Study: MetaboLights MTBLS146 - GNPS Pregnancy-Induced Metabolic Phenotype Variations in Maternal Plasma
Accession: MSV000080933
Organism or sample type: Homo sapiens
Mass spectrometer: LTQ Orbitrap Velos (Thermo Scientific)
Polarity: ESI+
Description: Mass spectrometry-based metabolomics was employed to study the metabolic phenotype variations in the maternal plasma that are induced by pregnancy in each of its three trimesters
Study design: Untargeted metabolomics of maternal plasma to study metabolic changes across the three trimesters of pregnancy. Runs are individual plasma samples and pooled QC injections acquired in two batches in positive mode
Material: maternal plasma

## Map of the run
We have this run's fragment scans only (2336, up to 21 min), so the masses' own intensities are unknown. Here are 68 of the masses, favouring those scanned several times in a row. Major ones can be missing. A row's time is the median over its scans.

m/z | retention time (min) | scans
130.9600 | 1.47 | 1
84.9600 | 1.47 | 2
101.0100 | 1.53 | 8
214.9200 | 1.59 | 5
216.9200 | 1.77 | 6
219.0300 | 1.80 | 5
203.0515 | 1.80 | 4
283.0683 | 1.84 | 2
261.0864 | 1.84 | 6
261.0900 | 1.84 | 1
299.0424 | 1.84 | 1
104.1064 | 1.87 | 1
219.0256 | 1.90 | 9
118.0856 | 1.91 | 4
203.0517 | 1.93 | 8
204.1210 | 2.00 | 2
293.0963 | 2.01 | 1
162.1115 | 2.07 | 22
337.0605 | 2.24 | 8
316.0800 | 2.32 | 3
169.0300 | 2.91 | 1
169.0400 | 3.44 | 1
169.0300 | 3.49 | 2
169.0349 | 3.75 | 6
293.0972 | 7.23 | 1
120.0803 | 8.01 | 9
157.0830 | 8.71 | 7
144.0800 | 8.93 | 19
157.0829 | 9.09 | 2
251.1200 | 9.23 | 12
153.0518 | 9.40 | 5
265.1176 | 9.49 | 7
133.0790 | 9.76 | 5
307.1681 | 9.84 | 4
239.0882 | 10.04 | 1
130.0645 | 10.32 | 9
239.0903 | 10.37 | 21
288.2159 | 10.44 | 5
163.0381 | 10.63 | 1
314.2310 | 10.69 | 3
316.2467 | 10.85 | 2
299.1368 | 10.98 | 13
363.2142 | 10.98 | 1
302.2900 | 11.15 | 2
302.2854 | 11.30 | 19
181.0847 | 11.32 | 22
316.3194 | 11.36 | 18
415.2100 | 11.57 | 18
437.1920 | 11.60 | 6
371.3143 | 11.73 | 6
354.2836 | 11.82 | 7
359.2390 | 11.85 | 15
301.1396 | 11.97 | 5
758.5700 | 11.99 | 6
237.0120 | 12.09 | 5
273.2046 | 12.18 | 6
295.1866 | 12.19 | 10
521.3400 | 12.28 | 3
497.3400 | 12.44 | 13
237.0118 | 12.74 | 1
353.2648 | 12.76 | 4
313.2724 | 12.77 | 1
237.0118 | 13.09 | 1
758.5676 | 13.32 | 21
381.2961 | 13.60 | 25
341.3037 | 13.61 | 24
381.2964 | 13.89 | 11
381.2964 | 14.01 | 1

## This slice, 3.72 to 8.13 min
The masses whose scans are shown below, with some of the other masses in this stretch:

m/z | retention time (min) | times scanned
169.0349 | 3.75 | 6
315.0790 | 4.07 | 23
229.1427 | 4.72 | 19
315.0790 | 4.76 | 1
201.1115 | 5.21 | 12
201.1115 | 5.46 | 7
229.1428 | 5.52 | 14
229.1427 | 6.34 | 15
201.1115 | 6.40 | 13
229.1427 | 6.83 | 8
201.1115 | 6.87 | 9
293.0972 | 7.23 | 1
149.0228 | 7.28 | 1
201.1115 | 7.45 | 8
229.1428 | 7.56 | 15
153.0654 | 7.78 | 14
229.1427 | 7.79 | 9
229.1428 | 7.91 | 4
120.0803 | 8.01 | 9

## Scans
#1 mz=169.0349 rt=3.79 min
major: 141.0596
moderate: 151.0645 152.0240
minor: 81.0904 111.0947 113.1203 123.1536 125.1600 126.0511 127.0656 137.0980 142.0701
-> Ion formula probably C5H5N4O3+. A better scan would help confirm this. Much of the strong signal is not assigned to this ion.

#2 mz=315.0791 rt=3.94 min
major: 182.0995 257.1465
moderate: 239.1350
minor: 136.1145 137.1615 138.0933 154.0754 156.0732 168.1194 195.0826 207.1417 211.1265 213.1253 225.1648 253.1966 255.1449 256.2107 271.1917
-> Ion formula probably C10H16N2NaO8+. A better scan would help confirm this. Much of the strong signal is not assigned to this ion.

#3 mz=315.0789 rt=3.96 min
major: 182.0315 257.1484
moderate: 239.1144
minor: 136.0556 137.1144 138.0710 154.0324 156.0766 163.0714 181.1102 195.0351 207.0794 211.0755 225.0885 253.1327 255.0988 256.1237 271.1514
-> Ion formula probably C10H16N2NaO8+. A better scan would help confirm this. Much of the strong signal is not assigned to this ion.

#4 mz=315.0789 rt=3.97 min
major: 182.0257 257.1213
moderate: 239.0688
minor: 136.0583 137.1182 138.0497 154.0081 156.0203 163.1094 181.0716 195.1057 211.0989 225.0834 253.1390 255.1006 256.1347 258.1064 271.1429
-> Ion formula probably C10H16N2NaO8+. A better scan would help confirm this. Much of the strong signal is not assigned to this ion.

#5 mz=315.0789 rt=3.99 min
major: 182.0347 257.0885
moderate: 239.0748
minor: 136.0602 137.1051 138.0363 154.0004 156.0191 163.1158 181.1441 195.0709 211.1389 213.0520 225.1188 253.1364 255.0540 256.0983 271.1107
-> [M+Na]+ of C10H16N2O8, probably EDTA, O=C(O)CN(CCN(CC(=O)O)CC(=O)O)CC(=O)O. A better scan would help confirm this. (p = 0.81).
Chance of each structure for C10H16N2O8 [M+Na]+:
- 0.81 EDTA, O=C(O)CN(CCN(CC(=O)O)CC(=O)O)CC(=O)O
- 0.19 not listed
Assigned peaks:
- 239.0748 C8H15O8+ (C2HN2Na lost)
- 137.1051 C6H14N2Na+

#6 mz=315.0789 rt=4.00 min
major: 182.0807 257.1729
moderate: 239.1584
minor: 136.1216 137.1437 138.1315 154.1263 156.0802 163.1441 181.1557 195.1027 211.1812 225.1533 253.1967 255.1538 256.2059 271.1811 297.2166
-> Ion formula probably C10H16N2NaO8+. A better scan would help confirm this. Much of the strong signal is not assigned to this ion.

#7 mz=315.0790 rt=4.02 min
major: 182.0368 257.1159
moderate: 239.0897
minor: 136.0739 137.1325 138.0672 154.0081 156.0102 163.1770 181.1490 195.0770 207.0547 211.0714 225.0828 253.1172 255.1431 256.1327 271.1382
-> Ion formula probably C10H16N2NaO8+. A better scan would help confirm this. Much of the strong signal is not assigned to this ion.

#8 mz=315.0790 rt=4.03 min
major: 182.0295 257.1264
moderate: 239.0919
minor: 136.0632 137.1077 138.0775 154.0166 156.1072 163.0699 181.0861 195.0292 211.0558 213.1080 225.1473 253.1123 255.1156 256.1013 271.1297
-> Ion formula probably C10H16N2NaO8+. A better scan would help confirm this. Much of the strong signal is not assigned to this ion.

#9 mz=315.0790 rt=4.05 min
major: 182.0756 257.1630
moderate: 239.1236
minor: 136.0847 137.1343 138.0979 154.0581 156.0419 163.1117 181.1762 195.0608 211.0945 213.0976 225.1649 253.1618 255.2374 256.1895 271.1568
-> Ion formula probably C10H16N2NaO8+. A better scan would help confirm this. Much of the strong signal is not assigned to this ion.

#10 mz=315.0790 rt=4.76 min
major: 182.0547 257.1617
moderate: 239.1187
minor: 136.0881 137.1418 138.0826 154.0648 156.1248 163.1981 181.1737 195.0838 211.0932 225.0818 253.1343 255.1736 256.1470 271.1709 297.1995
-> Ion formula probably C10H16N2NaO8+. A better scan would help confirm this. Much of the strong signal is not assigned to this ion.

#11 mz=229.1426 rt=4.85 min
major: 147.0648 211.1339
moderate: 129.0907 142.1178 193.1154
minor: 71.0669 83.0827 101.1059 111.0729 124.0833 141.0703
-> Ion formula probably C12H21O4+. A better scan would help confirm this. (p = 0.70).
Assigned peaks:
- 211.1339 C12H19O3+ (H2O lost)
- 147.0648 C6H11O4+ (C6H10 lost)
- 129.0907 C7H13O2+

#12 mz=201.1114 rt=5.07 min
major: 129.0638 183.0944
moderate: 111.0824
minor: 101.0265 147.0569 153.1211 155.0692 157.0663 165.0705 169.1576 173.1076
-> Ion formula probably C10H17O4+. A better scan would help confirm this. Much of the strong signal is not assigned to this ion.

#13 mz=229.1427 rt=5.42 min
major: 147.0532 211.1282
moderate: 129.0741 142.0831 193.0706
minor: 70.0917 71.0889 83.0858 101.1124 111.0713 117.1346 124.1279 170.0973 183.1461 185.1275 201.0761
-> Ion formula probably C12H21O4+. A better scan would help confirm this. Much of the strong signal is not assigned to this ion.

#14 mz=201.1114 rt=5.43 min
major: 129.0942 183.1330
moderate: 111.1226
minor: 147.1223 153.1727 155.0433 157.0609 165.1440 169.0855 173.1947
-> Ion formula probably C10H17O4+. A better scan would help confirm this. Much of the strong signal is not assigned to this ion.

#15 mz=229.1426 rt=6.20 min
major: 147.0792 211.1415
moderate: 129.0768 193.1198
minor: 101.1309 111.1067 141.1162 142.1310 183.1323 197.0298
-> Ion formula probably C12H21O4+. A better scan would help confirm this. Much of the strong signal is not assigned to this ion.

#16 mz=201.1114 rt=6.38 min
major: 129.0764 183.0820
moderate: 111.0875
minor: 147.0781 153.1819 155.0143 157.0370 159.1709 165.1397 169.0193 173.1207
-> Ion formula probably C10H17O4+. A better scan would help confirm this. Much of the strong signal is not assigned to this ion.

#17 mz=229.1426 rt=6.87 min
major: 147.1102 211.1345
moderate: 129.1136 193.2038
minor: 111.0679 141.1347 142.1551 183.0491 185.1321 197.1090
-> Ion formula probably C12H21O4+. A better scan would help confirm this. (p = 0.84).
Assigned peaks:
- 211.1345 C12H19O3+ (H2O lost)

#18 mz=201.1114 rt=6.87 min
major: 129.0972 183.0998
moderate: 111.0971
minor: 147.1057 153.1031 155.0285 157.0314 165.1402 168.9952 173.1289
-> Ion formula probably C10H17O4+. A better scan would help confirm this. Much of the strong signal is not assigned to this ion.

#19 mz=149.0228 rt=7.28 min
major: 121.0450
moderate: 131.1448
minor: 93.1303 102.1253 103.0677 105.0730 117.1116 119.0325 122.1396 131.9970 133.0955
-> Ion formula probably C8H5O3+. A better scan would help confirm this. Much of the strong signal is not assigned to this ion.

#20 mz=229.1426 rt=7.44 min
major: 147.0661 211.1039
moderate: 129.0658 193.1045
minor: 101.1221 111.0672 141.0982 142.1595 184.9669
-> Ion formula probably C12H21O4+. A better scan would help confirm this. Much of the strong signal is not assigned to this ion.

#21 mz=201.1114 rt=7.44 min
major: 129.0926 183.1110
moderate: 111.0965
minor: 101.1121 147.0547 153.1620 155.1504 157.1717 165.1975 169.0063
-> Ion formula probably C10H17O4+. A better scan would help confirm this. Much of the strong signal is not assigned to this ion.

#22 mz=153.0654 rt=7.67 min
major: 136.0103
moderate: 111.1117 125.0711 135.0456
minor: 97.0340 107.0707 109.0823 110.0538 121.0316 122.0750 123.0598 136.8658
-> Ion formula probably C7H9N2O2+. A better scan would help confirm this. Much of the strong signal is not assigned to this ion.

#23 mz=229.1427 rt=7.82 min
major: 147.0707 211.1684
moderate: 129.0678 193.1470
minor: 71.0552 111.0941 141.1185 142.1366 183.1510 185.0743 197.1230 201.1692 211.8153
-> Ion formula probably C12H21O4+. A better scan would help confirm this. Much of the strong signal is not assigned to this ion.

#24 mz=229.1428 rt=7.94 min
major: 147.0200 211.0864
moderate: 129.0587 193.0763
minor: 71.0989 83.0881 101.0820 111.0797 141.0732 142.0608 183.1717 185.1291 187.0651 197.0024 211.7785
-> Ion formula probably C12H21O4+. A better scan would help confirm this. Much of the strong signal is not assigned to this ion.

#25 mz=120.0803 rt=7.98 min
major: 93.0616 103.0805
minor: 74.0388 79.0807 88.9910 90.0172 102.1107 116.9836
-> Ion formula probably C8H10N+. A better scan would help confirm this. Much of the strong signal is not assigned to this ion.

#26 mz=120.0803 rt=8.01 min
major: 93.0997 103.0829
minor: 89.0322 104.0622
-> Ion formula probably C8H10N+. A better scan would help confirm this. Much of the strong signal is not assigned to this ion.

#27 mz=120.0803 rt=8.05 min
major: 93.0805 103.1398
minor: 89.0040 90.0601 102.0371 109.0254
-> Ion formula probably C8H10N+. A better scan would help confirm this. Much of the strong signal is not assigned to this ion.

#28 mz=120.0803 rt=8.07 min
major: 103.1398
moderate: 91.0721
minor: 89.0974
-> Ion formula probably C8H10N+. A better scan would help confirm this. Much of the strong signal is not assigned to this ion.

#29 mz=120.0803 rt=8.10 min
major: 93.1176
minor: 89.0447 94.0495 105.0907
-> Ion formula probably C8H10N+. A better scan would help confirm this. Much of the strong signal is not assigned to this ion.

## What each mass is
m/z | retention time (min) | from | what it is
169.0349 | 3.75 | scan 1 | tentatively C5H5N4O3+ (the spectrum may be mixed)
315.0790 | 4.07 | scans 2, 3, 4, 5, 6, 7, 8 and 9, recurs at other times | likely EDTA, C10H16N2O8 [M+Na]+, usually a lab contaminant (perhaps background, or a peak's tail)
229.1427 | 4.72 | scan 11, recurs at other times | tentatively C12H21O4+ (perhaps background, or a peak's tail)
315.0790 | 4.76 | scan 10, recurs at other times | tentatively C10H16N2NaO8+ (the spectrum may be mixed) (perhaps background, or a peak's tail)
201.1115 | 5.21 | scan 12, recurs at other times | tentatively C10H17O4+ (the spectrum may be mixed) (perhaps background, or a peak's tail)
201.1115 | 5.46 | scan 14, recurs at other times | tentatively C10H17O4+ (the spectrum may be mixed) (perhaps background, or a peak's tail)
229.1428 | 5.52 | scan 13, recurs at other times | tentatively C12H21O4+ (the spectrum may be mixed) (perhaps background, or a peak's tail)
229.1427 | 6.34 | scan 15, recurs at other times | tentatively C12H21O4+ (the spectrum may be mixed) (perhaps background, or a peak's tail)
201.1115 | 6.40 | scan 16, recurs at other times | tentatively C10H17O4+ (the spectrum may be mixed) (perhaps background, or a peak's tail)
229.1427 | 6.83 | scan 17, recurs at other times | tentatively C12H21O4+ (perhaps background, or a peak's tail)
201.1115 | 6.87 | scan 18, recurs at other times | tentatively C10H17O4+ (the spectrum may be mixed) (perhaps background, or a peak's tail)
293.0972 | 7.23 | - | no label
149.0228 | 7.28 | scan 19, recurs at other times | tentatively C8H5O3+ (the spectrum may be mixed) (perhaps background, or a peak's tail)
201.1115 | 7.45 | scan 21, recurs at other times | tentatively C10H17O4+ (the spectrum may be mixed) (perhaps background, or a peak's tail)
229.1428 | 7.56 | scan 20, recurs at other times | tentatively C12H21O4+ (the spectrum may be mixed) (perhaps background, or a peak's tail)
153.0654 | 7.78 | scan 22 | tentatively C7H9N2O2+ (the spectrum may be mixed)
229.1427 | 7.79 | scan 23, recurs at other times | tentatively C12H21O4+ (the spectrum may be mixed) (perhaps background, or a peak's tail)
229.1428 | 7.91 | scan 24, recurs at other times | tentatively C12H21O4+ (the spectrum may be mixed) (perhaps background, or a peak's tail)
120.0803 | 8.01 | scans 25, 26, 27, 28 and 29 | tentatively C8H10N+ (the spectrum may be mixed)